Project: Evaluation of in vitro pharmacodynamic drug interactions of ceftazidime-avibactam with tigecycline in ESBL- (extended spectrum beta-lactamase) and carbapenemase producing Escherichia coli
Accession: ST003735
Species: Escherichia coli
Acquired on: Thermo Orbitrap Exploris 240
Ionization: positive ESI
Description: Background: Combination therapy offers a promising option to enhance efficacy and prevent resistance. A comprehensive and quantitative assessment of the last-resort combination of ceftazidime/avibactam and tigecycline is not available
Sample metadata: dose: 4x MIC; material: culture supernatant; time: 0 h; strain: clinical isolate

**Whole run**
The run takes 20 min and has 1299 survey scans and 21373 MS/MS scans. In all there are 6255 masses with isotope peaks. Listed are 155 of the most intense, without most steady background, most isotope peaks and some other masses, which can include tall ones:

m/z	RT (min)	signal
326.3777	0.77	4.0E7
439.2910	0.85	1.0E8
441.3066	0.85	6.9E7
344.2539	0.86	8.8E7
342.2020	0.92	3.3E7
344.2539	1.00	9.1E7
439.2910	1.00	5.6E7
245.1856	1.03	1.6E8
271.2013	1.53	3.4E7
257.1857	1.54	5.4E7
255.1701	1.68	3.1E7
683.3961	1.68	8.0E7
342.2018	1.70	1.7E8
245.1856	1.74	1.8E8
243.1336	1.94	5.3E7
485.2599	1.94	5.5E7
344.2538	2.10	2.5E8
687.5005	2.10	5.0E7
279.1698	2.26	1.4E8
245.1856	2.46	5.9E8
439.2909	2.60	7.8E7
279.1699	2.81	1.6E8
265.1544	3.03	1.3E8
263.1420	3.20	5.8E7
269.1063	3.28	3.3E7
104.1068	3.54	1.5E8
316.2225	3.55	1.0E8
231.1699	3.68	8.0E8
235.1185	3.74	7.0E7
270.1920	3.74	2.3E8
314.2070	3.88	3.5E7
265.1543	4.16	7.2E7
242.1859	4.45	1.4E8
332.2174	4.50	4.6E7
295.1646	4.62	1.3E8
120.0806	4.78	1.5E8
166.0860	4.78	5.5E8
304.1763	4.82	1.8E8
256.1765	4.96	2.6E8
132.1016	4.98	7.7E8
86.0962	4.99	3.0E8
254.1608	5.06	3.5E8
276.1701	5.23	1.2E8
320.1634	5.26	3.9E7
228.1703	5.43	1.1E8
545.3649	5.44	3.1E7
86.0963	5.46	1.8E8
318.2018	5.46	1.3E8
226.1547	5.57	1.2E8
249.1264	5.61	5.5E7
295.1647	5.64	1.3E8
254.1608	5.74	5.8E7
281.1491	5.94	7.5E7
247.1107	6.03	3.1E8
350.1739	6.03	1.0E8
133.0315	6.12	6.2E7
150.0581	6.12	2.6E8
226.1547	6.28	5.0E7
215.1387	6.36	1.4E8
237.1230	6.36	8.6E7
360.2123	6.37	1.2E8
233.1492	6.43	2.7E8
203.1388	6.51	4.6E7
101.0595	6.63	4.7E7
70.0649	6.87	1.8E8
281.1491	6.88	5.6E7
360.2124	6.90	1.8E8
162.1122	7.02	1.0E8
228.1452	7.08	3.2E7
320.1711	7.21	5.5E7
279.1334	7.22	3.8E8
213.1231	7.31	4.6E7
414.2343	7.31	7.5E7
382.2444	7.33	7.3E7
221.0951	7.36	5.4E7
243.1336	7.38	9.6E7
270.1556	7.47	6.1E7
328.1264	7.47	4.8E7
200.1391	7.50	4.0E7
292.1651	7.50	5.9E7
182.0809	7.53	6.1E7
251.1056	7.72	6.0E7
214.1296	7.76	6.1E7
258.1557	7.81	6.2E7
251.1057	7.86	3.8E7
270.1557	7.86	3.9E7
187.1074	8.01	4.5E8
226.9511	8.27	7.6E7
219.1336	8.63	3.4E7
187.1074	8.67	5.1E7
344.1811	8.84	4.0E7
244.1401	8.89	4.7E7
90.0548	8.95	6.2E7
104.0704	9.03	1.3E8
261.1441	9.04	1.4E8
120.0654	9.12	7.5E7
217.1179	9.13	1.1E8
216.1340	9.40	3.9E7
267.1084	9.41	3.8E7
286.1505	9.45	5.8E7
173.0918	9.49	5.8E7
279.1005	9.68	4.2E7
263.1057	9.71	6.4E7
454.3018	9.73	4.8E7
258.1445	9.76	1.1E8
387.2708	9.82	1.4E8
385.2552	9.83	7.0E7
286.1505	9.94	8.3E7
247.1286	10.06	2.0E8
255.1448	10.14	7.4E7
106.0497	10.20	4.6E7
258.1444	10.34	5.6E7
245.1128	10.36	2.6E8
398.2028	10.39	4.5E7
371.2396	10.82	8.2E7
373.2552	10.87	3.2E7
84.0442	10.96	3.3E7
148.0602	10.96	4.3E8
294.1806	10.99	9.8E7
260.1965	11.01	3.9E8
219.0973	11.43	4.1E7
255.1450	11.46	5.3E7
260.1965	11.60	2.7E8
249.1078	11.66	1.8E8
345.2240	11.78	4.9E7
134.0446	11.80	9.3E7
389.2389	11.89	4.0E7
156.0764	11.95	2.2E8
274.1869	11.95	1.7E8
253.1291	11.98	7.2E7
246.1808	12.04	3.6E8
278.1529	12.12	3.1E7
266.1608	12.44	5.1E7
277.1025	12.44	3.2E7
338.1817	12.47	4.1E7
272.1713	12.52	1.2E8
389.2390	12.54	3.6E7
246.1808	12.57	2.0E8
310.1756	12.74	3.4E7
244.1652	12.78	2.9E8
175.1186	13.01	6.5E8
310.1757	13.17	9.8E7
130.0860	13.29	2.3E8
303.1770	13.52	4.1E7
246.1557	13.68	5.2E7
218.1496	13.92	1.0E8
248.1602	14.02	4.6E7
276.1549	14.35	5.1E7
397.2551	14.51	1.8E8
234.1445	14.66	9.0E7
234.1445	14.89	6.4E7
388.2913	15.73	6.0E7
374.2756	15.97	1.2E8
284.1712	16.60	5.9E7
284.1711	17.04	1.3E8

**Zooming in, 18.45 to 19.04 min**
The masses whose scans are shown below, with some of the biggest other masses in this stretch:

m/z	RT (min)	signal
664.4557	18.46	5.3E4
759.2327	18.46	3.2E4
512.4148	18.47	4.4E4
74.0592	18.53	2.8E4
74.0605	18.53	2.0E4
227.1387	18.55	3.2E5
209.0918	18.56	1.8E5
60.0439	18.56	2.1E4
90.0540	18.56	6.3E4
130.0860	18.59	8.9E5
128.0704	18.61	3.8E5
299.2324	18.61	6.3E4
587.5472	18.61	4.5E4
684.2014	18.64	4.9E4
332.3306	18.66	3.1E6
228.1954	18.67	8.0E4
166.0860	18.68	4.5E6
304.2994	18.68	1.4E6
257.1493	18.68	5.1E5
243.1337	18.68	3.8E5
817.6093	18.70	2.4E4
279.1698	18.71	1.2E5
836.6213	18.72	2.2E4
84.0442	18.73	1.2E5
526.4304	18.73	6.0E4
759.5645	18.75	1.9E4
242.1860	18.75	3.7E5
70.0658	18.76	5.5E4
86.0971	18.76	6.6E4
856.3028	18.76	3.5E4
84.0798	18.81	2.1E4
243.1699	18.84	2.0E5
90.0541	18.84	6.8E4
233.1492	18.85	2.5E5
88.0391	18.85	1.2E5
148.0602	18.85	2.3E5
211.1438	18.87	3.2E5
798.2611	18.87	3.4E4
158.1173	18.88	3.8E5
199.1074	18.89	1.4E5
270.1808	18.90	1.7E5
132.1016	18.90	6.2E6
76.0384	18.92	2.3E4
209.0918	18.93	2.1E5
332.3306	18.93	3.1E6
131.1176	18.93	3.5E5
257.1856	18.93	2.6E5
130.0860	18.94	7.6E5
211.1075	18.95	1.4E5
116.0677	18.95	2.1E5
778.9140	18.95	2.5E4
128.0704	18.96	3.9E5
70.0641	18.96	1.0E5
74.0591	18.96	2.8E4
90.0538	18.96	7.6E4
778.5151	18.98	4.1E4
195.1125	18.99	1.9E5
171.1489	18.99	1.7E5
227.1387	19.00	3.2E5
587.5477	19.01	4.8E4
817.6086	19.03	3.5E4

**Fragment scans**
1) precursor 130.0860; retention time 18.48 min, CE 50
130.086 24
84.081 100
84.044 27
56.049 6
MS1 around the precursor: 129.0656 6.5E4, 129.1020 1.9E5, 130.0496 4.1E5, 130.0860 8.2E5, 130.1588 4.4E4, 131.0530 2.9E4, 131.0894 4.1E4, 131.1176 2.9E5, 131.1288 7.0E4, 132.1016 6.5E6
Ion formula C6H12NO2+; adduct and structure open.
Peaks:
  130.086 precursor
  84.081 C5H10N+ (CH2O2 lost)
  84.044 C4H6NO+ (C2H6O lost)
  56.049 C3H6N+ (C3H6O2 lost)

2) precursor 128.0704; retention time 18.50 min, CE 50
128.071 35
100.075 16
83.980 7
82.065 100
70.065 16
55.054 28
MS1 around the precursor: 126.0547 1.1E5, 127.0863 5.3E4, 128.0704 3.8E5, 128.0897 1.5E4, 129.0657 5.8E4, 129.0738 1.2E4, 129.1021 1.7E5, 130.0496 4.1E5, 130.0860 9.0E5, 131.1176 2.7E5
Ion formula C6H10NO2+; adduct and structure open.
Candidates, with the chance of each:
  0.31 O=C(O)C1=NCCCC1 as [M+H]+
  0.07 Isoguvacine, O=C(O)C1=CCNCC1 as [M+H]+
  0.04 O=C(O)C1CCC(O)CN1 as [M+H-H2O]+
  0.04 4-Methylene-proline, C=C1CNC(C(=O)O)C1 as [M+H]+
  0.54 other
Peaks:
  128.071 precursor
  100.075 C5H10NO+ (CO lost)
  82.065 C5H8N+ (CH2O2 lost)
  70.065 C4H8N+ (C2H2O2 lost)
  55.054 C4H7+ (C2H3NO2 lost)

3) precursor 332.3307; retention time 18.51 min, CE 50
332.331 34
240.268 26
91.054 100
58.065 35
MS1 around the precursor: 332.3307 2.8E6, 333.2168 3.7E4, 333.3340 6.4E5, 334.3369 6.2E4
[M]+ of C23H42N: Benzyl-dimethyl-tetradecylammonium, CCCCCCCCCCCCCC[N+](C)(C)Cc1ccccc1, or an isomer much like it.
Peaks:
  332.331 precursor
  240.268 C16H34N+ (C7H8 lost)
  91.054 C7H7+
  58.065 C3H8N+

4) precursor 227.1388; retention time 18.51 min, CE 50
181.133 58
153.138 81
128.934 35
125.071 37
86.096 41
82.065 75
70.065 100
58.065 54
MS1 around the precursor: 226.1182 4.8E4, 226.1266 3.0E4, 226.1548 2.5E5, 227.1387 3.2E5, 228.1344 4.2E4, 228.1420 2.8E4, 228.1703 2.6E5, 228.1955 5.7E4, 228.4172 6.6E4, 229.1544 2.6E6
C11H19N2O3+; most likely C11H18N2O3 as [M+H]+. No structure assigned. Class: Carboxylic acids and derivatives.
Candidates for C11H18N2O3 [M+H]+, with the chance of each:
  0.12 cyclo(L-Leu-L-4-Hyp), CC(C)CC1NC(=O)C2CC(O)CN2C1=O
  0.10 CC(C)CC1NC(=O)C2C(O)CCN2C1=O
  0.07 CCC(C)C1NC(=O)C2C(O)CCN2C1=O
  0.04 CCC(C)C1NC(=O)C2CCC(O)N2C1=O
  0.04 Staphyloamide A, CCC(C)C1NC(=O)C2(O)CCCN2C1=O
  0.63 other
Peaks:
  181.133 C10H17N2O+ (CH2O2 lost)
  153.138 C9H17N2+ (C2H2O3 lost)
  125.071 C6H9N2O+
  86.096 C5H12N+
  82.065 C5H8N+
  70.065 C4H8N+
  58.065 C3H8N+

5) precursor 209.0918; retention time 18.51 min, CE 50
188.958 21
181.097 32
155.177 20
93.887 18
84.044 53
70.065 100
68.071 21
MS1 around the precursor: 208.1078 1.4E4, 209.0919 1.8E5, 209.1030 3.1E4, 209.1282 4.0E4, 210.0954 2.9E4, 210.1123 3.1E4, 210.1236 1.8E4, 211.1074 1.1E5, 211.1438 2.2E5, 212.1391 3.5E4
Ion formula C10H13N2O3+; adduct and structure open.
Candidates, with the chance of each:
  0.21 1,7-diazatricyclo[7.3.0.03,7]dodecane-2,6,8-trione, O=C1C2CCC(=O)N2C(=O)C2CCCN12 as [M+H]+
  0.10 Cyclo(Pro-Glu), O=C(O)CCC1NC(=O)C2CCCN2C1=O as [M+H-H2O]+
  0.06 PyroGlu-Pro, O=C1CCC(C(=O)N2CCCC2C(=O)O)N1 as [M+H-H2O]+
  0.63 other
Peaks:
  181.097 C9H13N2O2+ (CO lost)
  84.044 C4H6NO+
  70.065 C4H8N+

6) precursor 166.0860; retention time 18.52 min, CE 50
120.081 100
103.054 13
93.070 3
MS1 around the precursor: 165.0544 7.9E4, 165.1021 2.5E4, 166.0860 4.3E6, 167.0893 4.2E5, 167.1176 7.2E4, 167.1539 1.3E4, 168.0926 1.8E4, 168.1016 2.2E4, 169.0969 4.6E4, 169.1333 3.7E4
Phenylalanine, C9H11NO2, [M+H]+, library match (level 2). SMILES NC(Cc1ccccc1)C(=O)O.
Peaks:
  120.081 C8H10N+ (CH2O2 lost)
  103.054 C8H7+ (CH5NO2 lost)
  93.070 C7H9+ (C2H3NO2 lost)

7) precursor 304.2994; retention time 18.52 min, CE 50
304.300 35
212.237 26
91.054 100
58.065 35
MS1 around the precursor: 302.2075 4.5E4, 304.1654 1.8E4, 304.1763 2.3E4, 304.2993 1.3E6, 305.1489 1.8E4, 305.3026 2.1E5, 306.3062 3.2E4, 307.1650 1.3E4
Ion formula C21H38N+; adduct and structure open.
Peaks:
  304.300 precursor
  212.237 C14H30N+ (C7H8 lost)
  91.054 C7H7+
  58.065 C3H8N+

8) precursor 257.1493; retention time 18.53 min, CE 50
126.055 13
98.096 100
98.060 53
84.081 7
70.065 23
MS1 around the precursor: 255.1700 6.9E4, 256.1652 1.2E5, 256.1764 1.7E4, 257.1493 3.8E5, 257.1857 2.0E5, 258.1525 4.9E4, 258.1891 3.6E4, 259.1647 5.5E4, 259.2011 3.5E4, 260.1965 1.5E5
Ion formula C12H21N2O4+; adduct and structure open.
Peaks:
  126.055 C6H8NO2+
  98.096 C6H12N+
  98.060 C5H8NO+
  84.081 C5H10N+
  70.065 C4H8N+

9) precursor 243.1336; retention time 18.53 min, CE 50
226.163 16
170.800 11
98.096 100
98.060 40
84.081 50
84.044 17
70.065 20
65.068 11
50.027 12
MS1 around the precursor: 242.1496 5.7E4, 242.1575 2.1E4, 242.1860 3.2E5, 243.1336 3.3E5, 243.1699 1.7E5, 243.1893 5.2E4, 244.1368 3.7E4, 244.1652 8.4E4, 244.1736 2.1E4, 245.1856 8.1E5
Ion formula C11H19N2O4+; adduct and structure open.
Peaks:
  98.096 C6H12N+
  98.060 C5H8NO+
  84.081 C5H10N+
  84.044 C4H6NO+
  70.065 C4H8N+

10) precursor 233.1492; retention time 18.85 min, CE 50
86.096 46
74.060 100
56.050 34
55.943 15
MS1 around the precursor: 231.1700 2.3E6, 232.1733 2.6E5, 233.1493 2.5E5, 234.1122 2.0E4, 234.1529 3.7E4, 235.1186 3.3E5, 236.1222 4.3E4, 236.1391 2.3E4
C10H21N2O4+; most likely C10H20N2O4 as [M+H]+. No structure assigned.
Candidates for C10H20N2O4 [M+H]+, with the chance of each:
  0.11 Threonylleucine, CC(C)CC(NC(=O)C(N)C(C)O)C(=O)O
  0.05 Thr-Ile, CCC(C)C(NC(=O)C(N)C(C)O)C(=O)O
  0.84 other
Peaks:
  86.096 C5H12N+
  74.060 C3H8NO+
  56.050 C3H6N+

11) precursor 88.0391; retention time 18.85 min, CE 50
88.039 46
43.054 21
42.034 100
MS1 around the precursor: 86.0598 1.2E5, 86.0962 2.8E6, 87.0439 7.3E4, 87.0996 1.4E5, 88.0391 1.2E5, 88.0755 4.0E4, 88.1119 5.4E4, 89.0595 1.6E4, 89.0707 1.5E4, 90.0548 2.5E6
Ion formula C3H6NO2+; adduct and structure open.
Candidates for C3H5NO2 [M+H]+, with the chance of each:
  0.11 Dehydroalanine, C=C(N)C(=O)O
  0.07 2-Oxazolidinone, O=C1NCCO1
  0.82 other
Peaks:
  88.039 precursor
  42.034 C2H4N+ (CH2O2 lost)

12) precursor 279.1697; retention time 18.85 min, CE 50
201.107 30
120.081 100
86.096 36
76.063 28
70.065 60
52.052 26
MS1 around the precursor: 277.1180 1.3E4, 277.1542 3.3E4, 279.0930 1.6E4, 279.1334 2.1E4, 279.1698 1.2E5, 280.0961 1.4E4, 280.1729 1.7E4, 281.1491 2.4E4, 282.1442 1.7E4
C15H23N2O3+; most likely C15H22N2O3 as [M+H]+. No structure assigned. Class: Carboxylic acids and derivatives.
Peaks:
  120.081 C8H10N+
  86.096 C5H12N+
  70.065 C4H8N+

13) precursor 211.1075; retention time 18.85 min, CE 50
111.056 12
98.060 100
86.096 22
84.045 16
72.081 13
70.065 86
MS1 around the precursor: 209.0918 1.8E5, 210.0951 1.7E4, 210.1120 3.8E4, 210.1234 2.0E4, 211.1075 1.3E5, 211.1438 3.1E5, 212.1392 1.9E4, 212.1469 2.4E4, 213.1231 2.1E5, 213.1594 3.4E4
Ion formula C10H15N2O3+; adduct and structure open.
Candidates for C10H14N2O3 [M+H]+, with the chance of each:
  0.10 Cyclic-Pro-hyp, O=C1C2CC(O)CN2C(=O)C2CCCN12
  0.90 other
Peaks:
  111.056 C5H7N2O+
  98.060 C5H8NO+
  86.096 C5H12N+
  84.045 C4H6NO+
  72.081 C4H10N+
  70.065 C4H8N+

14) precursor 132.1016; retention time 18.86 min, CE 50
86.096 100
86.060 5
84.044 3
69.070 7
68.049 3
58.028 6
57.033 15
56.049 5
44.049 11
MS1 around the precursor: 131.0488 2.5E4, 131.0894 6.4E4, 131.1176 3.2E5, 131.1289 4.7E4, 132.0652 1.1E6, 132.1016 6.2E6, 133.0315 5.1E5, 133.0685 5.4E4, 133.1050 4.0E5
Level 3: C6H13NO2 | [M+H]+ | Leucine or isomer | CC(C)CC(N)C(=O)O The isomer Norleucine (CCCCC(N)C(=O)O) fits about as well.
Peaks:
  86.096 C5H12N+ (CH2O2 lost)
  69.070 C5H9+ (CH5NO2 lost)
  44.049 C2H6N+ (C4H8O2 lost)

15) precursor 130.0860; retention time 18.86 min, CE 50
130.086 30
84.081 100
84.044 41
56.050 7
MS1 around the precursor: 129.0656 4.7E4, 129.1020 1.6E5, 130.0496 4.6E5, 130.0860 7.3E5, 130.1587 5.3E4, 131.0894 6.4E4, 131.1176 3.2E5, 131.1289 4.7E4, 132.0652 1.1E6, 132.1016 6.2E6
Ion formula C6H12NO2+; adduct and structure open.
Peaks:
  130.086 precursor
  84.081 C5H10N+ (CH2O2 lost)
  84.044 C4H6NO+ (C2H6O lost)
  56.050 C3H6N+ (C3H6O2 lost)

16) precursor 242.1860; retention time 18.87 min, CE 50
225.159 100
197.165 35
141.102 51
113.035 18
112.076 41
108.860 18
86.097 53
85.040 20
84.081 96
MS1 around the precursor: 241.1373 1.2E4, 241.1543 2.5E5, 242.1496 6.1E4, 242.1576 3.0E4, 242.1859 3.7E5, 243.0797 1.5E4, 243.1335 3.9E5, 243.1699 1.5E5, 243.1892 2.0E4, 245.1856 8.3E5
C12H24N3O2+; most likely C12H23N3O2 as [M+H]+. No structure assigned.
Candidates for C12H23N3O2 [M+H]+, with the chance of each:
  0.34 3-(4-aminobutyl)-6-(2-methylpropyl)piperazine-2,5-dione, CC(C)CC1NC(=O)C(CCCCN)NC1=O
  0.12 3-(4-aminobutyl)-6-[(2S)-butan-2-yl]piperazine-2,5-dione, CCC(C)C1NC(=O)C(CCCCN)NC1=O (in silico)
  0.54 other
Peaks:
  225.159 C12H21N2O2+ (NH3 lost)
  197.165 C11H21N2O+ (CH3NO lost)
  141.102 C7H13N2O+
  113.035 C4H5N2O2+
  112.076 C6H10NO+
  86.097 C5H12N+
  85.040 C3H5N2O+
  84.081 C5H10N+

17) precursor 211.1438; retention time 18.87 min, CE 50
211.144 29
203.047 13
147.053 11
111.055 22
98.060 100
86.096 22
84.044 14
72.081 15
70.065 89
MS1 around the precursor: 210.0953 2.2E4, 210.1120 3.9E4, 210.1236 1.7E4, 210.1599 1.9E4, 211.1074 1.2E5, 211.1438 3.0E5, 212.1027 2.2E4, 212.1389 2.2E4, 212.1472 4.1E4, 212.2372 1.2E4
Ion formula C11H19N2O2+; adduct and structure open.
Peaks:
  211.144 precursor
  111.055 C5H7N2O+
  98.060 C5H8NO+
  86.096 C5H12N+
  84.044 C4H6NO+
  72.081 C4H10N+
  70.065 C4H8N+

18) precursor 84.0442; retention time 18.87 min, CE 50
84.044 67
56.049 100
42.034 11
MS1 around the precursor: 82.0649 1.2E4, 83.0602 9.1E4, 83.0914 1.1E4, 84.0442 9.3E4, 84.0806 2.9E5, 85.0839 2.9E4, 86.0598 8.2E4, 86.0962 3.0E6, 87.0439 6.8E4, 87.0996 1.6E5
Ion formula C4H6NO+; adduct and structure open.
Peaks:
  84.044 precursor
  56.049 C3H6N+ (CO lost)
  42.034 C2H4N+ (C2H2O lost)

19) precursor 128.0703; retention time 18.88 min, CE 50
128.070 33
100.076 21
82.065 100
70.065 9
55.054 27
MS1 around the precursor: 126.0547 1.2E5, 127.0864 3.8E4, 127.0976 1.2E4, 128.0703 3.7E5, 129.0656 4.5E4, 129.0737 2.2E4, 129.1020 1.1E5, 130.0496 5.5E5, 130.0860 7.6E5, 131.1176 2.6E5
Ion formula C6H10NO2+; adduct and structure open.
Candidates, with the chance of each:
  0.31 O=C(O)C1=NCCCC1 as [M+H]+
  0.07 Isoguvacine, O=C(O)C1=CCNCC1 as [M+H]+
  0.04 O=C(O)C1CCC(O)CN1 as [M+H-H2O]+
  0.04 4-Methylene-proline, C=C1CNC(C(=O)O)C1 as [M+H]+
  0.54 other
Peaks:
  128.070 precursor
  100.076 C5H10NO+ (CO lost)
  82.065 C5H8N+ (CH2O2 lost)
  70.065 C4H8N+ (C2H2O2 lost)
  55.054 C4H7+ (C2H3NO2 lost)

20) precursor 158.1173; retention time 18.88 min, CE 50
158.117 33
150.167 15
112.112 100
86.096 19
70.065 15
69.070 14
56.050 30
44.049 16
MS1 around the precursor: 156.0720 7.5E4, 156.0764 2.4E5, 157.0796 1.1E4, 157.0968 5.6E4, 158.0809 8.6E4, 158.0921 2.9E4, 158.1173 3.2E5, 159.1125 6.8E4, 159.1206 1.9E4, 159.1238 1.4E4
C8H16NO2+; most likely C8H15NO2 as [M+H]+. No structure assigned.
Candidates for C8H15NO2 [M+H]+, with the chance of each:
  0.19 2-(ethenylamino)-4-methylpentanoic acid, C=CNC(CC(C)C)C(=O)O
  0.09 2-methyl-4-(2-methylpropyl)-1,3-oxazolidin-5-one, CC(C)CC1NC(C)OC1=O
  0.06 2-(pentylideneamino)propanoic acid, CCCCC=NC(C)C(=O)O
  0.05 C=CNC(C(=O)O)C(C)CC (in silico)
  0.61 other
Peaks:
  158.117 precursor
  112.112 C7H14N+ (CH2O2 lost)
  86.096 C5H12N+ (C3H4O2 lost)
  70.065 C4H8N+ (C4H8O2 lost)
  69.070 C5H9+ (C3H7NO2 lost)
  56.050 C3H6N+
  44.049 C2H6N+

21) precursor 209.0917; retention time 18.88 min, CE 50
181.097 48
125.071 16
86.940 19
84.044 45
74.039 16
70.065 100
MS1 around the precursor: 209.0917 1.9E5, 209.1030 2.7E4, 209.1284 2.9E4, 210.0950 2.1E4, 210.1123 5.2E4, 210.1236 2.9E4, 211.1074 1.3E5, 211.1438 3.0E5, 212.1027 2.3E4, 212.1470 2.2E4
Ion formula C10H13N2O3+; adduct and structure open.
Candidates, with the chance of each:
  0.21 1,7-diazatricyclo[7.3.0.03,7]dodecane-2,6,8-trione, O=C1C2CCC(=O)N2C(=O)C2CCCN12 as [M+H]+
  0.10 Cyclo(Pro-Glu), O=C(O)CCC1NC(=O)C2CCCN2C1=O as [M+H-H2O]+
  0.06 PyroGlu-Pro, O=C1CCC(C(=O)N2CCCC2C(=O)O)N1 as [M+H-H2O]+
  0.63 other
Peaks:
  181.097 C9H13N2O2+ (CO lost)
  125.071 C6H9N2O+ (C4H4O2 lost)
  84.044 C4H6NO+
  70.065 C4H8N+

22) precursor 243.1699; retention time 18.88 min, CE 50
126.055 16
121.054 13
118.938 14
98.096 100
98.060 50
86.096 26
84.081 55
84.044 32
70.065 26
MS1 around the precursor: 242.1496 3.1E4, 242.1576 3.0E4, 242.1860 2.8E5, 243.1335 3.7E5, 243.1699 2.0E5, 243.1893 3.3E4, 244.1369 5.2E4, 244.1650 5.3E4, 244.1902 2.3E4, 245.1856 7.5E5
Ion formula C12H23N2O3+; adduct and structure open.
Peaks:
  126.055 C6H8NO2+
  98.096 C6H12N+
  98.060 C5H8NO+
  86.096 C5H12N+
  84.081 C5H10N+
  84.044 C4H6NO+
  70.065 C4H8N+

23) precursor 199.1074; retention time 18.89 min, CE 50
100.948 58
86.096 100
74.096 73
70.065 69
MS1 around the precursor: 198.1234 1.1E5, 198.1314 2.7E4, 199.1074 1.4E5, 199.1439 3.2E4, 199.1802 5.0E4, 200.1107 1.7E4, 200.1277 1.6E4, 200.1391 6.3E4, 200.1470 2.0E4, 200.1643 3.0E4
Ion formula C9H15N2O3+; adduct and structure open.
Peaks:
  86.096 C5H12N+
  74.096 C4H12N+
  70.065 C4H8N+

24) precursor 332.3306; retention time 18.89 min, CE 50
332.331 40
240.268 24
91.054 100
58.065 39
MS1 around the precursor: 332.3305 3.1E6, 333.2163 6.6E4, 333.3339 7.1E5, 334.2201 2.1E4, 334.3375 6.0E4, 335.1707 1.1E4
[M]+ of C23H42N: Benzyl-dimethyl-tetradecylammonium, CCCCCCCCCCCCCC[N+](C)(C)Cc1ccccc1, or an isomer much like it. Class: Benzene and substituted derivatives.
Peaks:
  332.331 precursor
  240.268 C16H34N+ (C7H8 lost)
  91.054 C7H7+
  58.065 C3H8N+

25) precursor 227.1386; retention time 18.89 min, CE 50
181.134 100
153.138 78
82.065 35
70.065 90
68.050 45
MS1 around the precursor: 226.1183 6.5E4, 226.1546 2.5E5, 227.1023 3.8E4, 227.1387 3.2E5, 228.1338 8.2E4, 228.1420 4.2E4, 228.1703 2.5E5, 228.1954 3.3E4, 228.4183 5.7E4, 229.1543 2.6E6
C11H19N2O3+; most likely C11H18N2O3 as [M+H]+. No structure assigned.
Peaks:
  181.134 C10H17N2O+ (CH2O2 lost)
  153.138 C9H17N2+ (C2H2O3 lost)
  82.065 C5H8N+
  70.065 C4H8N+
  68.050 C4H6N+

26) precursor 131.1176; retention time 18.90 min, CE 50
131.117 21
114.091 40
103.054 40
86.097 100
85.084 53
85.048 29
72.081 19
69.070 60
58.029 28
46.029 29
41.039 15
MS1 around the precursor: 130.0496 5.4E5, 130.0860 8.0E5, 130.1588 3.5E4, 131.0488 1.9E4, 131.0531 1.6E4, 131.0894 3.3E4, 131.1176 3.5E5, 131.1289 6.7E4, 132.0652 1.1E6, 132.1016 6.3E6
C6H15N2O+; most likely C6H14N2O as [M+H]+. No structure assigned. Class: Carboxylic acids and derivatives.
Candidates for C6H14N2O [M+H]+, with the chance of each:
  0.45 N-(5-aminopentyl)formamide, NCCCCCNC=O
  0.55 other
Peaks:
  131.117 precursor
  114.091 C6H12NO+ (NH3 lost)
  86.097 C5H12N+ (CH3NO lost)
  72.081 C4H10N+ (C2H5NO lost)
  69.070 C5H9+ (CH6N2O lost)
  58.029 C2H4NO+ (C4H11N lost)
  46.029 CH4NO+ (C5H11N lost)
  41.039 C3H5+ (C3H10N2O lost)

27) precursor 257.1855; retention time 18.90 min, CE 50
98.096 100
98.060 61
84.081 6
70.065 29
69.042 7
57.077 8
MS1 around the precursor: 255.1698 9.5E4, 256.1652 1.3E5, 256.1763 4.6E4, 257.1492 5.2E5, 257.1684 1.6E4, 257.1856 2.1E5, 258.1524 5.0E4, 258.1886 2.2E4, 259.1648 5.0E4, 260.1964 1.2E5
Ion formula C13H25N2O3+; adduct and structure open.
Peaks:
  98.096 C6H12N+
  98.060 C5H8NO+
  84.081 C5H10N+
  70.065 C4H8N+

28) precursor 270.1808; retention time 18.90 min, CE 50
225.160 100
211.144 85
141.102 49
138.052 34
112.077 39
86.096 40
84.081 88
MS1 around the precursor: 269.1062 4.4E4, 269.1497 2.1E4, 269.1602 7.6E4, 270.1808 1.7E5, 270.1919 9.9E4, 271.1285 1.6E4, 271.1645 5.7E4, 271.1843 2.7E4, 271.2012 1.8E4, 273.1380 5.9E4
Ion formula C13H24N3O3+; adduct and structure open.
Peaks:
  225.160 C12H21N2O2+ (CH3NO lost)
  211.144 C11H19N2O2+ (C2H5NO lost)
  141.102 C7H13N2O+
  112.077 C6H10NO+
  86.096 C5H12N+
  84.081 C5H10N+

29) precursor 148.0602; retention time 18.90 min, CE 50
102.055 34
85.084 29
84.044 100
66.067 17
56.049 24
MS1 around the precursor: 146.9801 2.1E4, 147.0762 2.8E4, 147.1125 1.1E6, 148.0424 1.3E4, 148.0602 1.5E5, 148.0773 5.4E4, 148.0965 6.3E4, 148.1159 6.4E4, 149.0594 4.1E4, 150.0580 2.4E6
C5H10NO4+; most likely C5H9NO4 as [M+H]+. No structure assigned.
Candidates for C5H9NO4 [M+H]+, with the chance of each:
  0.48 glutamic acid, NC(CCC(=O)O)C(=O)O
  0.03 4-Hydroxyglutamate semialdehyde, NC(CC(O)C=O)C(=O)O
  0.03 4-amino-4-(dioxiran-3-yl)butanoic acid, NC(CCC(=O)O)C1OO1
  0.46 other
Peaks:
  102.055 C4H8NO2+ (CH2O2 lost)
  84.044 C4H6NO+ (CH2O2 + H2O lost)
  56.049 C3H6N+ (C2H4O4 lost)

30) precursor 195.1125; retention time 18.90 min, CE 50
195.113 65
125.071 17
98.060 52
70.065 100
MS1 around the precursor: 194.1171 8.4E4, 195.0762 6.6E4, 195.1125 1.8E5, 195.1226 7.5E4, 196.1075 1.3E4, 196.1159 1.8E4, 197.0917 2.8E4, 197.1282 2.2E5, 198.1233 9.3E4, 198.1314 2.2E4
Ion formula C10H15N2O2+; adduct and structure open.
Peaks:
  195.113 precursor
  125.071 C6H9N2O+ (C4H6O lost)
  98.060 C5H8NO+ (C5H7NO lost)
  70.065 C4H8N+

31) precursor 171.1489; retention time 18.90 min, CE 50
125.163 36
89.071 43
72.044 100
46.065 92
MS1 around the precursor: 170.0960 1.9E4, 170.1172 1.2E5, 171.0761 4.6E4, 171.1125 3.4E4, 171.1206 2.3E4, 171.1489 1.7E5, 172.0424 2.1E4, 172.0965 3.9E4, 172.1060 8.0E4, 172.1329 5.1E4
C9H19N2O+; most likely C9H18N2O as [M+H]+. No structure assigned. Class: Organic carbonic acids and derivatives.
Candidates for C9H18N2O [M+H]+, with the chance of each:
  0.15 3-Cyclohexyl-1,1-dimethylurea, CN(C)C(=O)NC1CCCCC1
  0.85 other
Peaks:
  89.071 C3H9N2O+ (C6H10 lost)
  72.044 C3H6NO+ (C6H13N lost)
  46.065 C2H8N+

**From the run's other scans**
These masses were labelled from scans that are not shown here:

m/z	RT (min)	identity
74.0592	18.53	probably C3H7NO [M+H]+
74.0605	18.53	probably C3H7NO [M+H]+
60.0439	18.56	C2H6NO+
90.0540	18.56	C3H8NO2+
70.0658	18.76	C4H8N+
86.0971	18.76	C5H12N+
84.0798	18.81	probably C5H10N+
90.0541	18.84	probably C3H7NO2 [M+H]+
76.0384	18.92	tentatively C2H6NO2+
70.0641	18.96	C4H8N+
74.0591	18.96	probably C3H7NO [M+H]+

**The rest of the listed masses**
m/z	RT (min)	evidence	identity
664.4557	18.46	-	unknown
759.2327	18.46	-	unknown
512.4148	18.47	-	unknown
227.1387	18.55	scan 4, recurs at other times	probably C11H18N2O3 [M+H]+ (perhaps background, or a peak's tail)
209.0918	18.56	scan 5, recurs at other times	C10H13N2O3+ (perhaps background, or a peak's tail)
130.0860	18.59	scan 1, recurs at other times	C6H12NO2+ (perhaps background, or a peak's tail)
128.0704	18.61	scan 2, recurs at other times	C6H10NO2+ (perhaps background, or a peak's tail)
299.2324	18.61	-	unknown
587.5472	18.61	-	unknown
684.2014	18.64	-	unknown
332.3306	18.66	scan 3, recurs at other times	Benzyl-dimethyl-tetradecylammonium or an isomer, C23H42N [M]+, usually a lab contaminant (perhaps background, or a peak's tail)
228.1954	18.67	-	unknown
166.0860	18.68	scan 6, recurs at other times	putatively Phenylalanine, C9H11NO2 [M+H]+ (perhaps background, or a peak's tail)
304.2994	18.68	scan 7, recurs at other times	C21H38N+ (perhaps background, or a peak's tail)
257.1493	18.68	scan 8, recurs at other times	C12H21N2O4+ (perhaps background, or a peak's tail)
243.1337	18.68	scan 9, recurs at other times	C11H19N2O4+ (perhaps background, or a peak's tail)
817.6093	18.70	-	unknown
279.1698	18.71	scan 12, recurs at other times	probably C15H22N2O3 [M+H]+ (perhaps background, or a peak's tail)
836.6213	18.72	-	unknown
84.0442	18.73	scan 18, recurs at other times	C4H6NO+ (perhaps background, or a peak's tail)
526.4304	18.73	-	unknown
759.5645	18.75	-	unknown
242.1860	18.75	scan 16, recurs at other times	probably C12H23N3O2 [M+H]+ (perhaps background, or a peak's tail)
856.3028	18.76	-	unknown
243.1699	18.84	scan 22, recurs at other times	C12H23N2O3+ (perhaps background, or a peak's tail)
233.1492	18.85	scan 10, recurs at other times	probably C10H20N2O4 [M+H]+ (perhaps background, or a peak's tail)
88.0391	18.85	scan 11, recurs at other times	C3H6NO2+ (perhaps background, or a peak's tail)
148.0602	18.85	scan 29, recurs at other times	probably C5H9NO4 [M+H]+ (perhaps background, or a peak's tail)
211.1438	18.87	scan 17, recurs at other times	C11H19N2O2+ (perhaps background, or a peak's tail)
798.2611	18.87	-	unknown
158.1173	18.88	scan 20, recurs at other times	probably C8H15NO2 [M+H]+ (perhaps background, or a peak's tail)
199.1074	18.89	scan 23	C9H15N2O3+
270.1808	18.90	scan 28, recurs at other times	C13H24N3O3+ (perhaps background, or a peak's tail)
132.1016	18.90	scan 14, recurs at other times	tentatively Leucine or an isomer, C6H13NO2 [M+H]+ (perhaps background, or a peak's tail)
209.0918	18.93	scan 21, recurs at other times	C10H13N2O3+ (perhaps background, or a peak's tail)
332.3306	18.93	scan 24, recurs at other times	Benzyl-dimethyl-tetradecylammonium or an isomer, C23H42N [M]+, usually a lab contaminant (perhaps background, or a peak's tail)
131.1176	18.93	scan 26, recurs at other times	probably C6H14N2O [M+H]+ (perhaps background, or a peak's tail)
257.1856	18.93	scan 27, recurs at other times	C13H25N2O3+ (perhaps background, or a peak's tail)
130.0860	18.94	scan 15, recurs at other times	C6H12NO2+ (perhaps background, or a peak's tail)
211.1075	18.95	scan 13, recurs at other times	C10H15N2O3+ (perhaps background, or a peak's tail)
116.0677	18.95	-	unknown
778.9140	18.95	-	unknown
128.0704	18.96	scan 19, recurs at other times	C6H10NO2+ (perhaps background, or a peak's tail)
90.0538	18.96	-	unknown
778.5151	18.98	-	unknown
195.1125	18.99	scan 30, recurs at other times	C10H15N2O2+ (perhaps background, or a peak's tail)
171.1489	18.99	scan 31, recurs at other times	probably C9H18N2O [M+H]+ (perhaps background, or a peak's tail)
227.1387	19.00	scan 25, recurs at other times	probably C11H18N2O3 [M+H]+ (perhaps background, or a peak's tail)
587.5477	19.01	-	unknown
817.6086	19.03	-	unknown